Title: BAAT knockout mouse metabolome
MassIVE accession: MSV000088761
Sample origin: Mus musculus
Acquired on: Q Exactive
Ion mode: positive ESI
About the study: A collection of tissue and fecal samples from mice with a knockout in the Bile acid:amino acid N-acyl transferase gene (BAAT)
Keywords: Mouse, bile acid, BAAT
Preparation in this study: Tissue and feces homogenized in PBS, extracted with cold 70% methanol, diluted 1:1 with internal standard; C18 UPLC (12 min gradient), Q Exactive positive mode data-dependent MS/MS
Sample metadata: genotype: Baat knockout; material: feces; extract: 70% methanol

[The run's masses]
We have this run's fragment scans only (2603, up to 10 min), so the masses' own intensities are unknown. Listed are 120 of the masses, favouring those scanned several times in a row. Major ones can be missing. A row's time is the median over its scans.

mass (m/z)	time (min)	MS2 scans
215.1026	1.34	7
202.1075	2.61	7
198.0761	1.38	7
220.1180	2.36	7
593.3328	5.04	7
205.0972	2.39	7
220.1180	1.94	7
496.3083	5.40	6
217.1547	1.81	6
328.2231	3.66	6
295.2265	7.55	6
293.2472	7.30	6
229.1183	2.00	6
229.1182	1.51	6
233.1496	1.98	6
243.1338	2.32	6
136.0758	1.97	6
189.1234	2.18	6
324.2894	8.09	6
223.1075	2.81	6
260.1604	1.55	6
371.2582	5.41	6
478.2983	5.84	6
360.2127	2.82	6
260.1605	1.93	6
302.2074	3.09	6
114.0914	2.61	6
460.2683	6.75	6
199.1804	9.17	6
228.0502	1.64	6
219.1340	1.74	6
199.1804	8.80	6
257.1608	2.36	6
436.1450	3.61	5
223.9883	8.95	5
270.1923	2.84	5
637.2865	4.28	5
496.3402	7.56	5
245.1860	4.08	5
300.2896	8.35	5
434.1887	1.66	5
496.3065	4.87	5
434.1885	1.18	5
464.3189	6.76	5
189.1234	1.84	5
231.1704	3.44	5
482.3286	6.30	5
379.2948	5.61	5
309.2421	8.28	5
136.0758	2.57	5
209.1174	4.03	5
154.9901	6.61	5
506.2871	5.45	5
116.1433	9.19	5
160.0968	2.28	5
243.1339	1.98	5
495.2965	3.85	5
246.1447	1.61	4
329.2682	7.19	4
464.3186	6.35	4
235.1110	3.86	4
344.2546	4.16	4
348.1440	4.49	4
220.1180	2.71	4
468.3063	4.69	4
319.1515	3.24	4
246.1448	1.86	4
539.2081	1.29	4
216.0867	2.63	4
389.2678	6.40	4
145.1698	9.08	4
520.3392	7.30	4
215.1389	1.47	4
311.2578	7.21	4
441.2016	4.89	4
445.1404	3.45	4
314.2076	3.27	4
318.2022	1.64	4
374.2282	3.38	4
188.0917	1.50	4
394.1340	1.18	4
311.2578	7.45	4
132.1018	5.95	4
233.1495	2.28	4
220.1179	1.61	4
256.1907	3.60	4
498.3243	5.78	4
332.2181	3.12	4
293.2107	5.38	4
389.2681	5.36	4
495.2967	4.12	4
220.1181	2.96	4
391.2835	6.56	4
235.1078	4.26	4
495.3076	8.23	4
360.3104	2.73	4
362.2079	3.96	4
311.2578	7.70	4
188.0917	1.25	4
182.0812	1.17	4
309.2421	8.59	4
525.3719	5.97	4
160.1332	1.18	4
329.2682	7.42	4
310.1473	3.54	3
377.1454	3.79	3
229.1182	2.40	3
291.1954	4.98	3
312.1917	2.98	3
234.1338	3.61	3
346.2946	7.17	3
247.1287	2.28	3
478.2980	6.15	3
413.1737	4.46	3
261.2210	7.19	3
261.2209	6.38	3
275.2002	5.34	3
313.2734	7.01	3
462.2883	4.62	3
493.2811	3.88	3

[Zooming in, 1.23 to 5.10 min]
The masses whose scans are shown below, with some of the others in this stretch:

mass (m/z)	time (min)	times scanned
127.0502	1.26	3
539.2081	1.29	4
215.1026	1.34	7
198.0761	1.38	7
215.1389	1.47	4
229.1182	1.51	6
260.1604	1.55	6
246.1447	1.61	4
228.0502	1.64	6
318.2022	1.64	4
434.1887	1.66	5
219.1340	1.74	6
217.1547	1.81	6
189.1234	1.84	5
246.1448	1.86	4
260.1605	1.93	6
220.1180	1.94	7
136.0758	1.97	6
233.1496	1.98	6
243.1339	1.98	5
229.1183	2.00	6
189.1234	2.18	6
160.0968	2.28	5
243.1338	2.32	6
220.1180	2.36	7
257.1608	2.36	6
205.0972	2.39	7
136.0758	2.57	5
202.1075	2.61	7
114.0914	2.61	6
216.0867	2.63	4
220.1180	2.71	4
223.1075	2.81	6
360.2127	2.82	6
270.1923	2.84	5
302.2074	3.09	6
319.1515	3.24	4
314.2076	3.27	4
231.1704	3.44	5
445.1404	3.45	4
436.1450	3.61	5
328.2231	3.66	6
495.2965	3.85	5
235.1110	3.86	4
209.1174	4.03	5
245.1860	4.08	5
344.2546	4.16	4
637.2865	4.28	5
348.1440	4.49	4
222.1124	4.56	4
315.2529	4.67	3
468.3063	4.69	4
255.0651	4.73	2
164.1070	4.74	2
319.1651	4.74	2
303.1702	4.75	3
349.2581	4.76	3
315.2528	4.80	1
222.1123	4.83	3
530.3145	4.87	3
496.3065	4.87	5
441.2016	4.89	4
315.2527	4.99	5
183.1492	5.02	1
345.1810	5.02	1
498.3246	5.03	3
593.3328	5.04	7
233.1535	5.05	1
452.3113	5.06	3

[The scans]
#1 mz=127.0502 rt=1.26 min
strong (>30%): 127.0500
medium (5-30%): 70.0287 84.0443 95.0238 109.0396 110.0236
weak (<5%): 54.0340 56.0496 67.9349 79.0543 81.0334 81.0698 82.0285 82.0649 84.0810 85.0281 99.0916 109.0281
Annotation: The ion is C5H7N2O2+. Estimated probability 1.00.
Fragment ions: 54.0340: C3H4N+ (loss of C2H3NO2) | 56.0496: C3H6N+ (loss of C2HNO2) | 70.0287: C3H4NO+ (loss of C2H3NO) | 82.0285: C4H4NO+ (loss of CH3NO) | 84.0443: C4H6NO+ (loss of HNCO) | 85.0281: C4H5O2+ (loss of CH2N2) | 95.0238: C4H3N2O+ (loss of CH4O) | 109.0396: C5H5N2O+ (loss of H2O) | 110.0236: C5H4NO2+ (loss of NH3) | 127.0500: C5H7N2O2+ (precursor)

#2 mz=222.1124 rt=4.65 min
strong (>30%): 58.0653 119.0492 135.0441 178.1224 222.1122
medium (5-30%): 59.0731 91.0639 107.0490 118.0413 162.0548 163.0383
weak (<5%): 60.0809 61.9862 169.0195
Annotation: The ion is C12H16NO3+. Estimated probability 1.00.
Fragment ions: 58.0653: C3H8N+ | 60.0809: C3H10N+ | 107.0490: C7H7O+ | 118.0413: C8H6O+• | 119.0492: C8H7O+ | 135.0441: C8H7O2+ (loss of C4H9NO) | 162.0548: C9H8NO2+ (loss of C3H8O) | 163.0383: C9H7O3+ (loss of C3H9N) | 178.1224: C11H16NO+ (loss of CO2) | 222.1122: C12H16NO3+ (precursor)

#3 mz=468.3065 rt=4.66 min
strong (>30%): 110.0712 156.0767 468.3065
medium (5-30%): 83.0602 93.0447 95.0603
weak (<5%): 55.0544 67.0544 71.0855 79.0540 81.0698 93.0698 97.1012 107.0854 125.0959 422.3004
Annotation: The ion is C24H42N3O6+. Estimated probability 1.00. Class: Carboxylic acids and derivatives.
Fragment ions: 83.0602: C4H7N2+ | 93.0447: C5H5N2+ | 95.0603: C5H7N2+ | 110.0712: C5H8N3+ | 156.0767: C6H10N3O2+ | 468.3065: C24H42N3O6+ (precursor)

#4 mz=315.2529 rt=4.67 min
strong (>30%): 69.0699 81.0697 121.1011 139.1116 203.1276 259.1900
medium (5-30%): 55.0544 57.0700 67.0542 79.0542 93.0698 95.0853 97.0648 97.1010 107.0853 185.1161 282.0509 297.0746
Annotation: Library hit: Dibutyl sebacate; C18H34O4; [M+H]+; CCCCOC(=O)CCCCCCCCC(=O)OCCCC.
Fragment ions: 55.0544: C4H7+ | 57.0700: C4H9+ | 67.0542: C5H7+ | 69.0699: C5H9+ | 79.0542: C6H7+ | 81.0697: C6H9+ | 93.0698: C7H9+ | 95.0853: C7H11+ | 97.0648: C6H9O+ | 97.1010: C7H13+ | 107.0853: C8H11+ | 121.1011: C9H13+ | 139.1116: C9H15O+ | 185.1161: C10H17O3+ | 203.1276: C10H19O4+ | 259.1900: C14H27O4+ (loss of C4H8)

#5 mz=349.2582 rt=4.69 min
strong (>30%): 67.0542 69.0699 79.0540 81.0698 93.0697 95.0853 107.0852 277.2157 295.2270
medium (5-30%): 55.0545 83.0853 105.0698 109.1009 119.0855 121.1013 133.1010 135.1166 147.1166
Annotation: Likely formula C18H36O6 ([M+H]+, ion C18H37O6+). Estimated probability 0.99. Class: Fatty Acyls.
Candidates for C18H36O6 [M+H]+, with the chance of each: 9,10,12,13-Tetrahydroxyoctadecanoic acid, CCCCCC(O)C(O)CC(O)C(O)CCCCCCCC(=O)O (0.19) | O=C(O)CCCCCCCC(O)CCC(O)C(O)CCCCCO (in silico) (0.05) | other (0.76)
Fragment ions: 55.0545: C4H7+ | 67.0542: C5H7+ | 69.0699: C5H9+ | 79.0540: C6H7+ | 81.0698: C6H9+ | 83.0853: C6H11+ | 93.0697: C7H9+ | 95.0853: C7H11+ | 105.0698: C8H9+ | 107.0852: C8H11+ | 109.1009: C8H13+ | 119.0855: C9H11+ | 121.1013: C9H13+ | 133.1010: C10H13+ | 135.1166: C10H15+ | 147.1166: C11H15+ | 277.2157: C18H29O2+ | 295.2270: C18H31O3+ (loss of 3 H2O)

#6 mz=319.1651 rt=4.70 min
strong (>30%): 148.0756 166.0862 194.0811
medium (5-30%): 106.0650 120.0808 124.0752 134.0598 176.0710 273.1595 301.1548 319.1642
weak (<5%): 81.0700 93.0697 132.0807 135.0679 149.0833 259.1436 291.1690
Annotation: Likely formula C17H22N2O4 ([M+H]+, ion C17H23N2O4+). Estimated probability 0.86.
Fragment ions: 106.0650: C7H8N+ | 120.0808: C8H10N+ | 124.0752: C7H10NO+ | 132.0807: C9H10N+ | 134.0598: C8H8NO+ | 148.0756: C9H10NO+ | 166.0862: C9H12NO2+ | 176.0710: C10H10NO2+ | 194.0811: C10H12NO3+ | 273.1595: C16H21N2O2+ (loss of CH2O2) | 301.1548: C17H21N2O3+ (loss of H2O) | 319.1642: C17H23N2O4+ (precursor)

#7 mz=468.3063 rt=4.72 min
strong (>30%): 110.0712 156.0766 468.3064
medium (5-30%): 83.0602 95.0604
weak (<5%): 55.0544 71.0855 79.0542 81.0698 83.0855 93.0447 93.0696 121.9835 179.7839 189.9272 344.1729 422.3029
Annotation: Likely formula C24H41N3O6 ([M+H]+, ion C24H42N3O6+). Estimated probability 0.94.
Fragment ions: 55.0544: C4H7+ | 83.0602: C4H7N2+ | 95.0604: C5H7N2+ | 110.0712: C5H8N3+ | 156.0766: C6H10N3O2+ | 468.3064: C24H42N3O6+ (precursor)

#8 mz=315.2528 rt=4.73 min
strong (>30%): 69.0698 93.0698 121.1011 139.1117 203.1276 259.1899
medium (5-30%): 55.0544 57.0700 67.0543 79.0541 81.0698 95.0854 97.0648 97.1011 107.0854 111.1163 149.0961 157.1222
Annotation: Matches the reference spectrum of Dibutyl sebacate. Formula C18H34O4, ion [M+H]+, structure CCCCOC(=O)CCCCCCCCC(=O)OCCCC.
Fragment ions: 55.0544: C4H7+ | 57.0700: C4H9+ | 67.0543: C5H7+ | 69.0698: C5H9+ | 79.0541: C6H7+ | 81.0698: C6H9+ | 93.0698: C7H9+ | 95.0854: C7H11+ | 97.0648: C6H9O+ | 97.1011: C7H13+ | 107.0854: C8H11+ | 111.1163: C8H15+ | 121.1011: C9H13+ | 139.1117: C9H15O+ | 149.0961: C10H13O+ | 157.1222: C9H17O2+ | 203.1276: C10H19O4+ | 259.1899: C14H27O4+ (loss of C4H8)

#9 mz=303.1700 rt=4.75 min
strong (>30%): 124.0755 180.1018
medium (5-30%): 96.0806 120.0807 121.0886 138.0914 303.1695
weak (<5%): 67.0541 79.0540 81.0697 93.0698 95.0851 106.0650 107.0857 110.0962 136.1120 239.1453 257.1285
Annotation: The ion is C17H23N2O3+. Estimated probability 0.99.
Fragment ions: 96.0806: C6H10N+ | 120.0807: C8H10N+ | 124.0755: C7H10NO+ | 138.0914: C8H12NO+ | 180.1018: C10H14NO2+ | 257.1285: C15H17N2O2+ (loss of C2H6O) | 303.1695: C17H23N2O3+ (precursor)

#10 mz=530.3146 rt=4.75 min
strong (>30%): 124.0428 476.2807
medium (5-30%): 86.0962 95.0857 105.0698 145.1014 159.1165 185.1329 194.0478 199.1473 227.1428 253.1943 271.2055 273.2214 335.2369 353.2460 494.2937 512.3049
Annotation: Likely formula C27H47NO7S ([M+H]+, ion C27H48NO7S+). Estimated probability 0.92. Class: Steroids and steroid derivatives.
Fragment ions: 86.0962: C5H12N+ | 95.0857: C7H11+ | 105.0698: C8H9+ | 124.0428: C3H10NO2S+ | 145.1014: C11H13+ | 159.1165: C12H15+ | 185.1329: C14H17+ | 194.0478: C6H12NO4S+ | 199.1473: C15H19+ | 227.1428: C16H19O+ | 253.1943: C19H25+ | 271.2055: C19H27O+ | 273.2214: C19H29O+ | 335.2369: C24H31O+ | 353.2460: C24H33O2+ | 494.2937: C27H44NO5S+ (loss of 2 H2O) | 512.3049: C27H46NO6S+ (loss of H2O)

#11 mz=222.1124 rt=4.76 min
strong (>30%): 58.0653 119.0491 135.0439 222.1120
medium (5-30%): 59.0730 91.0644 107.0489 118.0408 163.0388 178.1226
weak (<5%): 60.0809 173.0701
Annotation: The ion is C12H16NO3+. Estimated probability 1.00.
Fragment ions: 58.0653: C3H8N+ | 60.0809: C3H10N+ | 107.0489: C7H7O+ | 118.0408: C8H6O+• | 119.0491: C8H7O+ | 135.0439: C8H7O2+ (loss of C4H9NO) | 163.0388: C9H7O3+ (loss of C3H9N) | 178.1226: C11H16NO+ (loss of CO2) | 222.1120: C12H16NO3+ (precursor)

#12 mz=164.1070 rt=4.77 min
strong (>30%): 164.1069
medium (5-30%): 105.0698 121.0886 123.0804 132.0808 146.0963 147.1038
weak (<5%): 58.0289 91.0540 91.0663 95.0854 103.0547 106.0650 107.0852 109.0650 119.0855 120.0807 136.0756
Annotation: The ion is C10H14NO+. Estimated probability 1.00.
Fragment ions: 58.0289: C2H4NO+ | 91.0540: C7H7+ (loss of C3H7NO) | 95.0854: C7H11+ (loss of C3H3NO) | 103.0547: C8H7+ (loss of C2H7NO) | 105.0698: C8H9+ (loss of C2H5NO) | 106.0650: C7H8N+ (loss of C3H6O) | 107.0852: C8H11+ (loss of C2H3NO) | 109.0650: C7H9O+ (loss of C3H5N) | 119.0855: C9H11+ (loss of CH3NO) | 120.0807: C8H10N+ (loss of C2H4O) | 121.0886: C8H11N+• | 123.0804: C8H11O+ (loss of C2H3N) | 132.0808: C9H10N+ (loss of CH4O) | 136.0756: C8H10NO+ (loss of C2H4) | 146.0963: C10H12N+ (loss of H2O) | 147.1038: C10H13N+• | 164.1069: C10H14NO+ (precursor)

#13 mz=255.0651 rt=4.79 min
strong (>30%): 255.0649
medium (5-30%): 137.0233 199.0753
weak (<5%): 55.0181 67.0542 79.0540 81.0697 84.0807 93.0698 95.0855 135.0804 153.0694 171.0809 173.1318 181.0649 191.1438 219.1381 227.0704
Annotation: Formula C15H10O4 ([M+H]+), rings plus double bonds: 11. No structure assigned.
Fragment ions: 55.0181: C3H3O+ | 137.0233: C7H5O3+ | 153.0694: C12H9+ | 171.0809: C12H11O+ (loss of C3O3) | 181.0649: C13H9O+ (loss of C2H2O3) | 199.0753: C13H11O2+ (loss of C2O2) | 227.0704: C14H11O3+ (loss of CO) | 255.0649: C15H11O4+ (precursor)

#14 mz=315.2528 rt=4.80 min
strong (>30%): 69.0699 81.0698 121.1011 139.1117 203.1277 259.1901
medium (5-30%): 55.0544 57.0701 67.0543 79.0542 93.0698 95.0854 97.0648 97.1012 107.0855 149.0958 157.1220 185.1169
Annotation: Level 2: Dibutyl sebacate | C18H34O4 | [M+H]+ | C(CCCCCC(=O)OCCCC)CCC(=O)OCCCC No standard was run, so an isomer is possible.
Fragment ions: 55.0544: C4H7+ | 57.0701: C4H9+ | 67.0543: C5H7+ | 69.0699: C5H9+ | 79.0542: C6H7+ | 81.0698: C6H9+ | 93.0698: C7H9+ | 95.0854: C7H11+ | 97.0648: C6H9O+ | 97.1012: C7H13+ | 107.0855: C8H11+ | 121.1011: C9H13+ | 139.1117: C9H15O+ | 149.0958: C10H13O+ | 157.1220: C9H17O2+ | 185.1169: C10H17O3+ | 203.1277: C10H19O4+ | 259.1901: C14H27O4+ (loss of C4H8)

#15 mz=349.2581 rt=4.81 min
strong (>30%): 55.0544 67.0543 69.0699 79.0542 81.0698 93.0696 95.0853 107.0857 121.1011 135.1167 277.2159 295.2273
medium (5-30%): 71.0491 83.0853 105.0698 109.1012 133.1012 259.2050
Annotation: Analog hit: FA 18:1;O2 | [M+H]+ | delta +34.0055 | +H2O2. That gives C18H36O6 ([M+H]+). Treat the relationship as a lead only.
Fragment ions: 55.0544: C4H7+ | 67.0543: C5H7+ | 69.0699: C5H9+ | 71.0491: C4H7O+ | 79.0542: C6H7+ | 81.0698: C6H9+ | 83.0853: C6H11+ | 93.0696: C7H9+ | 95.0853: C7H11+ | 105.0698: C8H9+ | 107.0857: C8H11+ | 109.1012: C8H13+ | 121.1011: C9H13+ | 135.1167: C10H15+ | 295.2273: C18H31O3+ (loss of 3 H2O)

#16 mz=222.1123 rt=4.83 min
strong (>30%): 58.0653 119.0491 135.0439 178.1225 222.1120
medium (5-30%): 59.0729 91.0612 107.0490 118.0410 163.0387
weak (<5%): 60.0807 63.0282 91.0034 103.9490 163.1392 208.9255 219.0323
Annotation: The ion is C12H16NO3+. Estimated probability 1.00.
Fragment ions: 58.0653: C3H8N+ | 60.0807: C3H10N+ | 107.0490: C7H7O+ | 118.0410: C8H6O+• | 119.0491: C8H7O+ | 135.0439: C8H7O2+ (loss of C4H9NO) | 163.0387: C9H7O3+ (loss of C3H9N) | 178.1225: C11H16NO+ (loss of CO2) | 222.1120: C12H16NO3+ (precursor)

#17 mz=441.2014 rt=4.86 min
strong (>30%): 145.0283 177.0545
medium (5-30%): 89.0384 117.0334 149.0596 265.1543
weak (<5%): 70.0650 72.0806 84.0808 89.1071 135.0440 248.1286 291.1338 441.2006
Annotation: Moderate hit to Diferuloyl putrescine, COc1cc(C=CC(=O)NCCCCNC(=O)C=Cc2ccc(O)c(OC)c2)ccc1O; C24H28N2O6 as [M+H]+. The formula is firmer than the structure.
Fragment ions: 117.0334: C8H5O+ | 145.0283: C9H5O2+ | 149.0596: C9H9O2+ | 177.0545: C10H9O3+ | 248.1286: C14H18NO3+ | 265.1543: C14H21N2O3+ | 291.1338: C15H19N2O4+ | 441.2006: C24H29N2O6+ (precursor)

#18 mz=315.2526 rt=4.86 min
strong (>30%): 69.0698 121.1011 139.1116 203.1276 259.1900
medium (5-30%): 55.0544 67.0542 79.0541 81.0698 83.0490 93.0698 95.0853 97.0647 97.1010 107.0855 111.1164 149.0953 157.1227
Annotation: Dibutyl sebacate, C18H34O4, [M+H]+, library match (level 2). SMILES O(CCCC)C(=O)CCCCCCCCC(=O)OCCCC.
Fragment ions: 55.0544: C4H7+ | 67.0542: C5H7+ | 69.0698: C5H9+ | 79.0541: C6H7+ | 81.0698: C6H9+ | 83.0490: C5H7O+ | 93.0698: C7H9+ | 95.0853: C7H11+ | 97.0647: C6H9O+ | 97.1010: C7H13+ | 107.0855: C8H11+ | 111.1164: C8H15+ | 121.1011: C9H13+ | 139.1116: C9H15O+ | 149.0953: C10H13O+ | 157.1227: C9H17O2+ | 203.1276: C10H19O4+ | 259.1900: C14H27O4+ (loss of C4H8)

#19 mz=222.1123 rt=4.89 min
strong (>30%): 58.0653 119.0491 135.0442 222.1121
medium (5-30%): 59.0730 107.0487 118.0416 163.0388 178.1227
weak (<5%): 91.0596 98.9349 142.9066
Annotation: The ion is C12H16NO3+. Estimated probability 1.00.
Fragment ions: 58.0653: C3H8N+ | 107.0487: C7H7O+ | 118.0416: C8H6O+• | 119.0491: C8H7O+ | 135.0442: C8H7O2+ (loss of C4H9NO) | 163.0388: C9H7O3+ (loss of C3H9N) | 178.1227: C11H16NO+ (loss of CO2) | 222.1121: C12H16NO3+ (precursor)

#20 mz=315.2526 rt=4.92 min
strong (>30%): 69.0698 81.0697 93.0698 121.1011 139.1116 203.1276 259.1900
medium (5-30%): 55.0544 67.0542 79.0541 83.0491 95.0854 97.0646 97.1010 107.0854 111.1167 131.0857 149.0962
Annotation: Level 2: Dibutyl sebacate | C18H34O4 | [M+H]+ | CCCCOC(=O)CCCCCCCCC(=O)OCCCC.
Fragment ions: 55.0544: C4H7+ | 67.0542: C5H7+ | 69.0698: C5H9+ | 79.0541: C6H7+ | 81.0697: C6H9+ | 83.0491: C5H7O+ | 93.0698: C7H9+ | 95.0854: C7H11+ | 97.0646: C6H9O+ | 97.1010: C7H13+ | 107.0854: C8H11+ | 111.1167: C8H15+ | 121.1011: C9H13+ | 131.0857: C10H11+ | 139.1116: C9H15O+ | 149.0962: C10H13O+ | 203.1276: C10H19O4+ | 259.1900: C14H27O4+ (loss of C4H8)

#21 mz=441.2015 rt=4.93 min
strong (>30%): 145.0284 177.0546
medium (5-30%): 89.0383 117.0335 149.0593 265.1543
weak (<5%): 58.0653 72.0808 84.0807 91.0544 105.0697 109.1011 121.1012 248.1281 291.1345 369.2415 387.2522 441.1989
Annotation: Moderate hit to Diferuloyl putrescine, COc1cc(C=CC(=O)NCCCCNC(=O)C=Cc2ccc(O)c(OC)c2)ccc1O; C24H28N2O6 as [M+H]+. The formula is firmer than the structure.
Fragment ions: 117.0335: C8H5O+ | 145.0284: C9H5O2+ | 149.0593: C9H9O2+ | 177.0546: C10H9O3+ | 248.1281: C14H18NO3+ | 265.1543: C14H21N2O3+ | 291.1345: C15H19N2O4+ | 441.1989: C24H29N2O6+ (precursor)

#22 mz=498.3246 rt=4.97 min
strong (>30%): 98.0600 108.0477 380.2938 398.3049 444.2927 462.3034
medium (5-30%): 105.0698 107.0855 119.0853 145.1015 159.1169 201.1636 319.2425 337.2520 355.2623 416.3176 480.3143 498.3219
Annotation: The ion is C27H48NO5S+. Estimated probability 0.99.
Fragment ions: 98.0600: C5H8NO+ | 105.0698: C8H9+ | 107.0855: C8H11+ | 108.0477: C3H10NOS+ | 119.0853: C9H11+ | 145.1015: C11H13+ | 159.1169: C12H15+ | 201.1636: C15H21+ | 319.2425: C24H31+ | 337.2520: C24H33O+ | 355.2623: C24H35O2+ | 380.2938: C26H38NO+ | 398.3049: C26H40NO2+ | 416.3176: C23H46NO3S+ (loss of C4H2O2) | 444.2927: C27H42NO2S+ (loss of 3 H2O) | 462.3034: C27H44NO3S+ (loss of 2 H2O) | 480.3143: C27H46NO4S+ (loss of H2O) | 498.3219: C27H48NO5S+ (precursor)

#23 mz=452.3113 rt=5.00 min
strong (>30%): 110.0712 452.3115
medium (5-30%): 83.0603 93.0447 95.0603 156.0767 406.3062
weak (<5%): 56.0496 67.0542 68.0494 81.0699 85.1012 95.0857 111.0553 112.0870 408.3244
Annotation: Likely formula C24H41N3O5 ([M+H]+, ion C24H42N3O5+). Estimated probability 0.93. Class: Carboxylic acids and derivatives.
Candidates for C24H41N3O5 [M+H]+, with the chance of each: O=C(O)CCCCCCCCCCCCCCCCC(=O)NC(Cc1cnc[nH]1)C(=O)O (in silico) (0.09) | O=C(CCCCCCCC1OC1CCCCCCCCO)NC(Cc1cnc[nH]1)C(=O)O (in silico) (0.05) | other (0.86)
Fragment ions: 83.0603: C4H7N2+ | 93.0447: C5H5N2+ | 95.0603: C5H7N2+ | 110.0712: C5H8N3+ | 112.0870: C5H10N3+ | 156.0767: C6H10N3O2+ | 406.3062: C23H40N3O3+ (loss of CH2O2) | 452.3115: C24H42N3O5+ (precursor)

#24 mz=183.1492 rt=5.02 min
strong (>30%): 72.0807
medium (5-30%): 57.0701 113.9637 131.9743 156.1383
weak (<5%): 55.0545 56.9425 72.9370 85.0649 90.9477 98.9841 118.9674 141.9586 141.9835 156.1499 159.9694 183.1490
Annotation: Likely formula C10H18N2O ([M+H]+, ion C10H19N2O+). Estimated probability 0.97.
Fragment ions: 57.0701: C4H9+ | 72.0807: C4H10N+ | 156.1383: C9H18NO+ (loss of HCN) | 183.1490: C10H19N2O+ (precursor)

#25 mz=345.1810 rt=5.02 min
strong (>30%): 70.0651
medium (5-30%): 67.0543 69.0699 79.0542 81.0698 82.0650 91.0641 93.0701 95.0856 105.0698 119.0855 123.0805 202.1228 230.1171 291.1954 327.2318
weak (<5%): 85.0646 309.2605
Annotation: Likely formula C19H24N2O4 ([M+H]+, ion C19H25N2O4+). Estimated probability 0.90.
Candidates for C19H24N2O4 [M+H]+, with the chance of each: O=C(O)C1CCCN1C(=O)C1CCCN1C(=O)CCc1ccccc1 (in silico) (0.15) | other (0.85)
Fragment ions: 67.0543: C5H7+ | 69.0699: C5H9+ | 70.0651: C4H8N+ | 79.0542: C6H7+ | 81.0698: C6H9+ | 82.0650: C5H8N+ | 85.0646: C5H9O+ | 93.0701: C7H9+ | 95.0856: C7H11+ | 105.0698: C8H9+ | 119.0855: C9H11+ | 123.0805: C8H11O+ | 202.1228: C13H16NO+ | 230.1171: C14H16NO2+

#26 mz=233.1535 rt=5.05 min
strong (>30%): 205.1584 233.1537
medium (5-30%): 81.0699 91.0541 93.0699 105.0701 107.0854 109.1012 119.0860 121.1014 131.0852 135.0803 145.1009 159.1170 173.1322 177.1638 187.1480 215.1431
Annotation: The ion is C15H21O2+. Estimated probability 1.00.
Fragment ions: 81.0699: C6H9+ | 91.0541: C7H7+ | 93.0699: C7H9+ | 105.0701: C8H9+ | 107.0854: C8H11+ | 109.1012: C8H13+ | 119.0860: C9H11+ | 121.1014: C9H13+ | 131.0852: C10H11+ | 135.0803: C9H11O+ (loss of C6H10O) | 145.1009: C11H13+ (loss of C4H8O2) | 159.1170: C12H15+ (loss of C3H6O2) | 173.1322: C13H17+ (loss of C2H4O2) | 177.1638: C13H21+ (loss of C2O2) | 187.1480: C14H19+ (loss of CH2O2) | 205.1584: C14H21O+ (loss of CO) | 215.1431: C15H19O+ (loss of H2O) | 233.1537: C15H21O2+ (precursor)

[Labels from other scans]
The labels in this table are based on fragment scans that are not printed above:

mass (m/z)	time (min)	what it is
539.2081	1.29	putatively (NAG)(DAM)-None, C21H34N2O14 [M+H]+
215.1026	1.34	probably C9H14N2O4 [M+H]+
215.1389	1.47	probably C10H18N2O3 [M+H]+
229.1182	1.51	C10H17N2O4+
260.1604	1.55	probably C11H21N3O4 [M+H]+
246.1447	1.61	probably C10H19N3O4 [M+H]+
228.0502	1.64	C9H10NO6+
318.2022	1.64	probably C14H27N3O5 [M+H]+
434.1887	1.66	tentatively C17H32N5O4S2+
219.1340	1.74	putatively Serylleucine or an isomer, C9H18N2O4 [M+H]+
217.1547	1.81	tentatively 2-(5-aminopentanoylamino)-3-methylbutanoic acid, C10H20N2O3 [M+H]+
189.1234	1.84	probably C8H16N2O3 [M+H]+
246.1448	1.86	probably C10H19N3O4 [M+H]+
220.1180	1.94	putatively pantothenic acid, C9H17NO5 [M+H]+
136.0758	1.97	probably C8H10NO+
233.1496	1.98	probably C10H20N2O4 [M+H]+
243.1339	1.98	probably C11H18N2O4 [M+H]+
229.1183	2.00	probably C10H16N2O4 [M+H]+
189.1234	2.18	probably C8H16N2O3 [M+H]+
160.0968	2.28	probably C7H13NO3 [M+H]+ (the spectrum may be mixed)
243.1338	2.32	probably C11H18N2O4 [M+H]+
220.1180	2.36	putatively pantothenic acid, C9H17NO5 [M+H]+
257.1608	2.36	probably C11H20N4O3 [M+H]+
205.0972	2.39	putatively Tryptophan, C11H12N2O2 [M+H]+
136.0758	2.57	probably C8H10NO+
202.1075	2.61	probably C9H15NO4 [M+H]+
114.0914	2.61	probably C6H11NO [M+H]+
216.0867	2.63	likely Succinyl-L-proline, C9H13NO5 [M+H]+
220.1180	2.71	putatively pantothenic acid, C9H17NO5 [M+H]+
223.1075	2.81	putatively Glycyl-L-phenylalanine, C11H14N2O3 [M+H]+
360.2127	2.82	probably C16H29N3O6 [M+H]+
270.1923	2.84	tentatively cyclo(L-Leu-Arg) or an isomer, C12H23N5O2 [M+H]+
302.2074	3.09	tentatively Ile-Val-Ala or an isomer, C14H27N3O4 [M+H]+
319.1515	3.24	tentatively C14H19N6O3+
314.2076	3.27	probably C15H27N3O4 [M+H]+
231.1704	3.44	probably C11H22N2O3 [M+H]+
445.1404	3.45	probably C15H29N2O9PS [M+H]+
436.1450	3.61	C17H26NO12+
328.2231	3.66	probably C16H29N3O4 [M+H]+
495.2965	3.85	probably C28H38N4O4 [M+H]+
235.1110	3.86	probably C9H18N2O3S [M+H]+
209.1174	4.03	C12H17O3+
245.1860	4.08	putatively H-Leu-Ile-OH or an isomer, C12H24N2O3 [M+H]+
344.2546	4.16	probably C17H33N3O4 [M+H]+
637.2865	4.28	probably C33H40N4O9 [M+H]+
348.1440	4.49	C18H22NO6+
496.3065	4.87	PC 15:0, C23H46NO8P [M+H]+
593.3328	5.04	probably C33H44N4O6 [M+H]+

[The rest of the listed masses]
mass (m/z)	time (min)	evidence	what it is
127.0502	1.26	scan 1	C5H7N2O2+
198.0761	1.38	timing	probably [M+H-NH3]+ of the molecule that gives 215.1026 (C9H14N2O4)
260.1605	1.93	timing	probably [M+NH4]+ of the molecule that gives 243.1339 (C11H18N2O4)
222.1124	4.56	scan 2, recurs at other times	C12H16NO3+ (perhaps background, or a peak's tail)
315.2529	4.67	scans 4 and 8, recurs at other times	putatively Dibutyl sebacate, C18H34O4 [M+H]+, usually a lab contaminant (perhaps background, or a peak's tail)
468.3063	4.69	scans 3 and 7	probably C24H41N3O6 [M+H]+
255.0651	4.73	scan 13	probably C15H10O4 [M+H]+
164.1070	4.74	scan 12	C10H14NO+
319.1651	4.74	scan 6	probably C17H22N2O4 [M+H]+
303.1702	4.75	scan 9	C17H23N2O3+
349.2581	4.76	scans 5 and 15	probably C18H36O6 [M+H]+
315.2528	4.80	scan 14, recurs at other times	putatively Dibutyl sebacate, C18H34O4 [M+H]+, usually a lab contaminant (perhaps background, or a peak's tail)
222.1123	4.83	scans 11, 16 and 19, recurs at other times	C12H16NO3+ (perhaps background, or a peak's tail)
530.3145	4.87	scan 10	probably C27H47NO7S [M+H]+
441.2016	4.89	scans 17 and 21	tentatively Diferuloyl putrescine or an isomer, C24H28N2O6 [M+H]+
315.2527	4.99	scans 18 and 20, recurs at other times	putatively Dibutyl sebacate, C18H34O4 [M+H]+, usually a lab contaminant (perhaps background, or a peak's tail)
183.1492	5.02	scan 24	probably C10H18N2O [M+H]+
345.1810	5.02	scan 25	probably C19H24N2O4 [M+H]+
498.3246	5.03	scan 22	C27H48NO5S+
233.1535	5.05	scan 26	C15H21O2+
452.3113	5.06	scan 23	probably C24H41N3O5 [M+H]+

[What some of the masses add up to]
- At 1.34 min, 2 masses probably come from one molecule, C9H14N2O4: 215.1026 [M+H]+ and 198.0761 [M+H-NH3]+.
- At 1.98 min, 2 masses probably come from one molecule, C11H18N2O4: 243.1339 [M+H]+ and 260.1605 [M+NH4]+.